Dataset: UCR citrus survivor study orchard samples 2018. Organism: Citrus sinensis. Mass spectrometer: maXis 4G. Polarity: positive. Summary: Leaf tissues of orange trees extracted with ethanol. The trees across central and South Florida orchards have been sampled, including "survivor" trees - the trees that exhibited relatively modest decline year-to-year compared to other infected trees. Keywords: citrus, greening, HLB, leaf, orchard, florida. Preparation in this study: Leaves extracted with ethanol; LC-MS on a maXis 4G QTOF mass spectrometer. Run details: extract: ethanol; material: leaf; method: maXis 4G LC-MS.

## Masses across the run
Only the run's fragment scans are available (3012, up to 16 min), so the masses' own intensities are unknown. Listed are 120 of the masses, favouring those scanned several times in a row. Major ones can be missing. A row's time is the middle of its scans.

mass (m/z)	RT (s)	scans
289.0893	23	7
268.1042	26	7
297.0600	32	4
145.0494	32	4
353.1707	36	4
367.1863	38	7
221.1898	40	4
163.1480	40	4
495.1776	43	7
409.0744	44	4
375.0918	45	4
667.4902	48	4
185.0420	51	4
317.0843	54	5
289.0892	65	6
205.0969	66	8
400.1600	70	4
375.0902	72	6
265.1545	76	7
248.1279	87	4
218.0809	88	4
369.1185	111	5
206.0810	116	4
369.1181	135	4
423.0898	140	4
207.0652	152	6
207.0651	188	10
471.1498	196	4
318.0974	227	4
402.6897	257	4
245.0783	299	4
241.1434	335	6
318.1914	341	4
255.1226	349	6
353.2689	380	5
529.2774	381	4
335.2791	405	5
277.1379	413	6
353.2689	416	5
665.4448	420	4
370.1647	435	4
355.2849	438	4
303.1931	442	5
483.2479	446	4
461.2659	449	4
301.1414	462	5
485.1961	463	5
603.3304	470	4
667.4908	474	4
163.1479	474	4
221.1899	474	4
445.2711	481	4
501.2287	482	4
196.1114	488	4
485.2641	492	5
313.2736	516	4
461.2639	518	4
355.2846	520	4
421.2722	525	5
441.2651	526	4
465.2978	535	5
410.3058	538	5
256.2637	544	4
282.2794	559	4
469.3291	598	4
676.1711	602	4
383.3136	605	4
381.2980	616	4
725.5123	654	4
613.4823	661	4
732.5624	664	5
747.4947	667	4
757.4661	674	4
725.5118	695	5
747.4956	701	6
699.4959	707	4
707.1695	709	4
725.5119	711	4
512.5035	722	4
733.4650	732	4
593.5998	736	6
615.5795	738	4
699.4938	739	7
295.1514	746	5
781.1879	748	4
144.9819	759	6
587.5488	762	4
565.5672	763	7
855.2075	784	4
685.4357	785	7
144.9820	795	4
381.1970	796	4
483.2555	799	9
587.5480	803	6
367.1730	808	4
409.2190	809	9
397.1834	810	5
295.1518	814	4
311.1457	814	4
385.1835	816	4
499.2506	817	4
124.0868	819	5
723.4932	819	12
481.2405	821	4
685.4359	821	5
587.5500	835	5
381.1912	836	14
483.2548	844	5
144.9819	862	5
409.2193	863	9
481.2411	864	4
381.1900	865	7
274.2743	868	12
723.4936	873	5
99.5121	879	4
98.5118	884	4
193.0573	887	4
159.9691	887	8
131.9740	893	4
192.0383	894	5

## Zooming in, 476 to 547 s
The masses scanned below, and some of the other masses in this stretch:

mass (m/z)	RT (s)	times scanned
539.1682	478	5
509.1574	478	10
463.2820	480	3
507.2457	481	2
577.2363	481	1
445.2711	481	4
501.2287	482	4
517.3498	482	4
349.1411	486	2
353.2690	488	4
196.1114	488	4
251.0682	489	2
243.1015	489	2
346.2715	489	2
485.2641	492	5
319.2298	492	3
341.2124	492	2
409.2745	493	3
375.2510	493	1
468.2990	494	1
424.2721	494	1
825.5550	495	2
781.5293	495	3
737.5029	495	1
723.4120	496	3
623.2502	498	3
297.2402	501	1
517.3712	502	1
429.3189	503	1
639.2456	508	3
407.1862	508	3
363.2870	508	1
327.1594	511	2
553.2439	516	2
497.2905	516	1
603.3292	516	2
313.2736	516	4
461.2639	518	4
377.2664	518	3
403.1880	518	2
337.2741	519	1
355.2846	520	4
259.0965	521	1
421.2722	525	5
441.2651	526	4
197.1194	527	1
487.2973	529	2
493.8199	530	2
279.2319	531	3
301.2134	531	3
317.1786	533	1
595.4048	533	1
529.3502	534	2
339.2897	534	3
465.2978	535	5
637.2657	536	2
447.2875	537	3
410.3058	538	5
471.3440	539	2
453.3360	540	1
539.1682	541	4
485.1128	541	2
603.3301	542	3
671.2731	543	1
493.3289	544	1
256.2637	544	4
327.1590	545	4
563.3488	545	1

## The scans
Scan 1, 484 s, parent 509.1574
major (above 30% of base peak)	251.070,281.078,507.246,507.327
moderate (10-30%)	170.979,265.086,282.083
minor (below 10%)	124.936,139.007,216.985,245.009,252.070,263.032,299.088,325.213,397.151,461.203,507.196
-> Ion formula probably C29H26NaO7+. This scan alone may not settle the call. Much of the strong signal is not assigned to this ion.

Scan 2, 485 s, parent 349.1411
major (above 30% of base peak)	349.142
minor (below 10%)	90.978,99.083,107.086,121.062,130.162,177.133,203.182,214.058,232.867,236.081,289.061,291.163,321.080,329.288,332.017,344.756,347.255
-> Ion formula probably C20H22NaO4+. This scan alone may not settle the call.

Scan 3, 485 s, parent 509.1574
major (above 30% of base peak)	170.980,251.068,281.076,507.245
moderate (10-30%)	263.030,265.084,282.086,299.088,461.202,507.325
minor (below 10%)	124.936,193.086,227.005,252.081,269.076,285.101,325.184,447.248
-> Ion formula probably C29H26NaO7+. This scan alone may not settle the call.

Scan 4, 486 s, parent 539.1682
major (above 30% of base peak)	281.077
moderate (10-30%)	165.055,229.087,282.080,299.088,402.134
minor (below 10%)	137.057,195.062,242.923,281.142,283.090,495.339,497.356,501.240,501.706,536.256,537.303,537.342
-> The ion is C30H28NaO8+.

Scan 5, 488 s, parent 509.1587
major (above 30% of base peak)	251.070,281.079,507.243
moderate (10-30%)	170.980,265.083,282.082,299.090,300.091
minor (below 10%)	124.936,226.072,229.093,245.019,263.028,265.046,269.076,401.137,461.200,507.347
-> Ion formula probably C29H26NaO7+. This scan alone may not settle the call. Confidence 0.65.
Fragment ions:
- 251.070 C16H11O3+
- 265.046 C14H10NaO4+
- 265.083 C15H14NaO3+
- 281.079 C17H13O4+
- 299.090 C17H15O5+

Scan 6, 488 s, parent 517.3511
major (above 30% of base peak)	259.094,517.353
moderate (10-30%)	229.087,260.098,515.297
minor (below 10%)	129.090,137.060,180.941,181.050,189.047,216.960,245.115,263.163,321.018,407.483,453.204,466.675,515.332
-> Ion formula probably C31H49O6+. This scan alone may not settle the call.

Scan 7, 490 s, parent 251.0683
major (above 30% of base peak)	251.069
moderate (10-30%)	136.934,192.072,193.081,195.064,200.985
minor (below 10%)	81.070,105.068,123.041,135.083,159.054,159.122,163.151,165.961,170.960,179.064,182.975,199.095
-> By mass alone: 81.070 C6H9+.

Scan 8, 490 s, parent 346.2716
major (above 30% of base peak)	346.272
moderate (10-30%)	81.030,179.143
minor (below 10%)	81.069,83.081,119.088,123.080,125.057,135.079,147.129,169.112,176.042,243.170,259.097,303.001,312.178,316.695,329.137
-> The ion is C20H37NNaO2+. This ion alone may not settle the call.

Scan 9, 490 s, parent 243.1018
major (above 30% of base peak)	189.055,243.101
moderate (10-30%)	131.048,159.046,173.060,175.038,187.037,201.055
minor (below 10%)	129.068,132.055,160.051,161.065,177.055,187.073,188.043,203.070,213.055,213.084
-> The ion is C15H15O3+. This scan alone may not settle the call. Confidence 0.97.
Fragment ions:
- 160.051 C10H8O2+•
- 173.060 C11H9O2+
- 175.038 C10H7O3+
- 177.055 C10H9O3+
- 189.055 C11H9O3+
- 203.070 C12H11O3+
- 213.055 C13H9O3+
- 243.101 precursor

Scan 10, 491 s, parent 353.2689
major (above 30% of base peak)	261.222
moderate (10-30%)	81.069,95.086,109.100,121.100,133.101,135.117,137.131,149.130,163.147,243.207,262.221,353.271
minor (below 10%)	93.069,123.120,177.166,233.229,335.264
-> Likely formula C21H36O4 ([M+H]+, ion C21H37O4+). This scan alone may not settle the call. Confidence 0.81.
Fragment ions:
- 81.069 C6H9+
- 95.086 C7H11+
- 121.100 C9H13+
- 133.101 C10H13+
- 135.117 C10H15+
- 163.147 C12H19+
- 261.222 C18H29O+
- 353.271 precursor

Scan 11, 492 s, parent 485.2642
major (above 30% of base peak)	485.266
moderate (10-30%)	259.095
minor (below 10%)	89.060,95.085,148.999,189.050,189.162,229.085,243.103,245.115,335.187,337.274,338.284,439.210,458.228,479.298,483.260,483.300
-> By mass alone: 95.085 C7H11+, 89.060 C4H9O2+. Often a marker: 89.060 (polyethylene glycol unit); isomers are possible.

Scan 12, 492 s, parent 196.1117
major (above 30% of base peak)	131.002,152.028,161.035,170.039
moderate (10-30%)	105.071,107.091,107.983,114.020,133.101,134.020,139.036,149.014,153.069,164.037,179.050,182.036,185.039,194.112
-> Not annotated.

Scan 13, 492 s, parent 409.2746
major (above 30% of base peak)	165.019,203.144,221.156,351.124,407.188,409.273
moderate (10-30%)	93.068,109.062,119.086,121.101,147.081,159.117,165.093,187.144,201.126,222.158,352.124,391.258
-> The ion is C27H37O3+. This scan alone may not settle the call. Much of the strong signal is not assigned to this ion.

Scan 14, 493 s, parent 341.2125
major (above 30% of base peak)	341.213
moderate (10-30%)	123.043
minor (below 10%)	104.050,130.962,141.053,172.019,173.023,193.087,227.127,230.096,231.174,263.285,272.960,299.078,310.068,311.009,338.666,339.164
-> By mass alone: 104.050 C7H6N+.

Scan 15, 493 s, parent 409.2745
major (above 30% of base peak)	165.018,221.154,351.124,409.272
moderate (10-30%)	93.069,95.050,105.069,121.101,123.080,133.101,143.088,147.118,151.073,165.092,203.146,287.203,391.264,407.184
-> Ion formula probably C27H37O3+. This scan alone may not settle the call.

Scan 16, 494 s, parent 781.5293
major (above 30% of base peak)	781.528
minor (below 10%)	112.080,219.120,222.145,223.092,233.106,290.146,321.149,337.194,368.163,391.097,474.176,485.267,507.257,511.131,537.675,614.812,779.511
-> Not annotated.

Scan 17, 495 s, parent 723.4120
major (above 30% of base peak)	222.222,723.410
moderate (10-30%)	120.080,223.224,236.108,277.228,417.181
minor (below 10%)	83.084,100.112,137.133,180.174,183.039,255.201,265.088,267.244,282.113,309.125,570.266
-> By mass alone: 137.133 C10H17+, 100.112 C6H14N+.

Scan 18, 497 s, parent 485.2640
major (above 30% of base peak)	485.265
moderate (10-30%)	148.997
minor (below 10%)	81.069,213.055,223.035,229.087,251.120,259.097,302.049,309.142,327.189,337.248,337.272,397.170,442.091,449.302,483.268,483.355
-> Ion formula probably C23H43NaO7P+.

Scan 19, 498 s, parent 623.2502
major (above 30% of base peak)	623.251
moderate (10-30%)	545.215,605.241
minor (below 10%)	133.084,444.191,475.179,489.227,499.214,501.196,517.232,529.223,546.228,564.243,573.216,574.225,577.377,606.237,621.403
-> Ion formula probably C35H35N4O7+. Confidence 0.84. Likely class: Tetrapyrroles and derivatives.
Fragment ions:
- 444.191 C26H26N3O4+
- 475.179 C34H23N2O+
- 499.214 C34H29NO3+•
- 545.215 C33H29N4O4+
- 623.251 precursor

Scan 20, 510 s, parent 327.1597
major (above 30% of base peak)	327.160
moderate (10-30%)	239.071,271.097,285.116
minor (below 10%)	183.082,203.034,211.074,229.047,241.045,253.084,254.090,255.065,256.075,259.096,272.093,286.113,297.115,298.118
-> Likely formula C20H22O4 ([M+H]+, ion C20H23O4+). Confidence 0.97.
Chance of each structure for C20H22O4 [M+H]+:
- Dentatin, C=CC(C)(C)c1c2c(c(OC)c3ccc(=O)oc13)C=CC(C)(C)O2, p=0.29
- C=CC(C)(C)c1c(OC)c2c(c3ccc(=O)oc13)OC(C)(C)C=C2, p=0.17
- not listed, p=0.54
Fragment ions:
- 203.034 C11H7O4+
- 211.074 C14H11O2+
- 239.071 C15H11O3+
- 255.065 C15H11O4+
- 259.096 C15H15O4+
- 271.097 C16H15O4+
- 327.160 precursor

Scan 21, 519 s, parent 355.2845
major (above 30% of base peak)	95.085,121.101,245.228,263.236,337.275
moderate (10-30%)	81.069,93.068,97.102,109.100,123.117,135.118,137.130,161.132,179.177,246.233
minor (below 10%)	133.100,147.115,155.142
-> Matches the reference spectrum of MG 18:2: C21H38O4, ion [M+H]+. (monoacylglycerol).
Fragment ions:
- 81.069 C6H9+
- 95.085 C7H11+
- 97.102 C7H13+
- 121.101 C9H13+
- 123.117 C9H15+
- 133.100 C10H13+
- 155.142 C10H19O+
- 161.132 C12H17+
- 263.236 C18H31O+

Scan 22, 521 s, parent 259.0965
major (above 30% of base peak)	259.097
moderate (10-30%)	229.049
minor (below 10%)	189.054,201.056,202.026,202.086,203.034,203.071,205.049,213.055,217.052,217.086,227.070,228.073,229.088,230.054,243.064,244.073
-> The ion is C15H15O4+. Confidence 1.00. Likely class: Coumarins and derivatives.
Fragment ions:
- 189.054 C11H9O3+
- 203.034 C11H7O4+
- 205.049 C11H9O4+
- 213.055 C13H9O3+
- 217.086 C13H13O3+
- 227.070 C14H11O3+
- 229.049 C13H9O4+
- 243.064 C14H11O4+
- 244.073 C14H12O4+•
- 259.097 precursor

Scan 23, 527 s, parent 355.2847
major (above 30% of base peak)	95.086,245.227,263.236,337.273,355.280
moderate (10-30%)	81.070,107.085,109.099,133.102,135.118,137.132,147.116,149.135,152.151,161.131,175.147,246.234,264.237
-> Likely formula C21H38O4 ([M+H]+, ion C21H39O4+). Confidence 1.00.
Fragment ions:
- 81.070 C6H9+
- 95.086 C7H11+
- 107.085 C8H11+
- 133.102 C10H13+
- 137.132 C10H17+
- 147.116 C11H15+
- 175.147 C13H19+
- 245.227 C18H29+
- 246.234 C18H30+•
- 263.236 C18H31O+
- 337.273 C21H37O3+
- 355.280 precursor

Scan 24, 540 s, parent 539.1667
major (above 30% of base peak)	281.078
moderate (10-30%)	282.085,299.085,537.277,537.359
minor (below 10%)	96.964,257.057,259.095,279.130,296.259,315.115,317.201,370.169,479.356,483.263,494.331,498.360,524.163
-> The ion is C30H28NaO8+. Confidence 0.94.
Fragment ions:
- 257.057 C16H10NaO2+
- 259.095 C15H15O4+
- 281.078 C15H14NaO4+
- 282.085 C15H15NaO4+•

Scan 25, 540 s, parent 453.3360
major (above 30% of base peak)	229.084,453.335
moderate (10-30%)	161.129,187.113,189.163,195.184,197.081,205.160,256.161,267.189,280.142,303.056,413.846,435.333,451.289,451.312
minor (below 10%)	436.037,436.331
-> The ion is C30H45O3+.

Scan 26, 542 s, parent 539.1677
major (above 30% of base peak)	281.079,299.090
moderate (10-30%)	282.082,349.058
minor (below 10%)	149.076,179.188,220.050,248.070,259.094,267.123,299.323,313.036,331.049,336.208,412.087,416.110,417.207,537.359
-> The ion is C30H28NaO8+. Confidence 0.98.
Fragment ions:
- 259.094 C13H16NaO4+
- 281.079 C17H13O4+
- 299.090 C17H15O5+

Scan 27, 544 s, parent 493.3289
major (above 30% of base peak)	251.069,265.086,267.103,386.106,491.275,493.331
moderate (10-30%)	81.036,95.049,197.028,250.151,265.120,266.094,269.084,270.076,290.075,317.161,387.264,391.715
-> Ion formula probably C30H46NaO4+. This ion alone may not settle the call.

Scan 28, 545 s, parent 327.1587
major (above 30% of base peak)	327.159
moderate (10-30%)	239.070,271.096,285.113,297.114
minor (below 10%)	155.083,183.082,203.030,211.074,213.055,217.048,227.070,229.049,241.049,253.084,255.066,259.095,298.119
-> Likely formula C20H22O4 ([M+H]+, ion C20H23O4+). Confidence 0.98.
Chance of each structure for C20H22O4 [M+H]+:
- Dentatin, C=CC(C)(C)c1c2c(c(OC)c3ccc(=O)oc13)C=CC(C)(C)O2, p=0.29
- C=CC(C)(C)c1c(OC)c2c(c3ccc(=O)oc13)OC(C)(C)C=C2, p=0.17
- not listed, p=0.54
Fragment ions:
- 211.074 C14H11O2+
- 213.055 C13H9O3+
- 217.048 C12H9O4+
- 227.070 C14H11O3+
- 229.049 C13H9O4+
- 239.070 C15H11O3+
- 241.049 C14H9O4+
- 255.066 C15H11O4+
- 259.095 C15H15O4+
- 271.096 C16H15O4+
- 327.159 precursor

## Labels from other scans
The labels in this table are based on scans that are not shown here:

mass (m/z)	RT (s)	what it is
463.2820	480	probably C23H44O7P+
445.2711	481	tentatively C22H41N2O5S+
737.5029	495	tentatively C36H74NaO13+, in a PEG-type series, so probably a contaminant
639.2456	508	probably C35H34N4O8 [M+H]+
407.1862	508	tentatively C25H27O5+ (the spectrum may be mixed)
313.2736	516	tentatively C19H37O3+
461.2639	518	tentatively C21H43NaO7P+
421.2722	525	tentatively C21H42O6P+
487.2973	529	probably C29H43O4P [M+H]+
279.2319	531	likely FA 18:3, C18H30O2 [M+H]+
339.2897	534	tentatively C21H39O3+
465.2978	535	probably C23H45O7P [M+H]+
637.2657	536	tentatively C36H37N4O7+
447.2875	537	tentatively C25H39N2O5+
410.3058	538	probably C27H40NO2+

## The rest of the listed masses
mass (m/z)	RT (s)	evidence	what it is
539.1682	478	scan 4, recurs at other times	probably C30H28NaO8+ (perhaps background, or a peak's tail)
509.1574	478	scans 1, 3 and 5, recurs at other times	tentatively C29H26NaO7+ (the spectrum may be mixed) (perhaps background, or a peak's tail)
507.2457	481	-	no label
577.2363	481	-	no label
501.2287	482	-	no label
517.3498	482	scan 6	tentatively C31H49O6+
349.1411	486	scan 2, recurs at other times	tentatively C20H22NaO4+ (perhaps background, or a peak's tail)
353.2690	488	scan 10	probably C21H36O4 [M+H]+
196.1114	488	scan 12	no label
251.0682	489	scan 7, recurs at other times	no label (perhaps background, or a peak's tail)
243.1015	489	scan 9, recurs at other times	probably C15H15O3+ (perhaps background, or a peak's tail)
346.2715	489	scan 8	probably C20H37NNaO2+
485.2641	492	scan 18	tentatively C23H43NaO7P+
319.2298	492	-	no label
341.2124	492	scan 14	no label
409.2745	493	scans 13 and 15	probably C27H37O3+ (the spectrum may be mixed)
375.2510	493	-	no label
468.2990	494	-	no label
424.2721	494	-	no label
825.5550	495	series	probably an ethoxylated polymer, in a series with steps of C2H4O
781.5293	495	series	probably an ethoxylated polymer, in a series with steps of C2H4O
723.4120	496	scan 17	no label
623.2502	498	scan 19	tentatively C35H35N4O7+
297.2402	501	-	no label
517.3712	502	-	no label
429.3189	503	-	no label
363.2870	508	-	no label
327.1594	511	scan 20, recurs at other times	probably C20H22O4 [M+H]+ (perhaps background, or a peak's tail)
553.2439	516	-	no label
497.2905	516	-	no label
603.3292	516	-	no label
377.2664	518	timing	probably [M+Na]+ of the molecule that gives 355.2846 (putatively MG 18:2)
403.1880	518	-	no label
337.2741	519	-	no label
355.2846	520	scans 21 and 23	putatively MG 18:2, C21H38O4 [M+H]+
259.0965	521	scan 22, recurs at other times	C15H15O4+ (perhaps background, or a peak's tail)
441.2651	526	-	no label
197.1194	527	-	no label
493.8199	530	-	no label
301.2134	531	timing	probably [M+Na]+ of the molecule that gives 279.2319 (likely FA 18:3)
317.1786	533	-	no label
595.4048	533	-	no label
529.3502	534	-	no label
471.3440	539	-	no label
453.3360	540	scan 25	probably C30H45O3+
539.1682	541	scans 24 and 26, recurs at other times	C30H28NaO8+ (perhaps background, or a peak's tail)
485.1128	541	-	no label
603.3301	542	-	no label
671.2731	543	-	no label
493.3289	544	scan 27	tentatively C30H46NaO4+
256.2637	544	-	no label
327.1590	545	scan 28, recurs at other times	probably C20H22O4 [M+H]+ (perhaps background, or a peak's tail)
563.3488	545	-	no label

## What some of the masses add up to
- At 520 s, 2 masses probably come from one molecule, putatively MG 18:2 (C21H38O4): 355.2846 [M+H]+ and 377.2664 [M+Na]+.
- At 531 s, 2 masses probably come from one molecule, likely FA 18:3 (C18H30O2): 279.2319 [M+H]+ and 301.2134 [M+Na]+.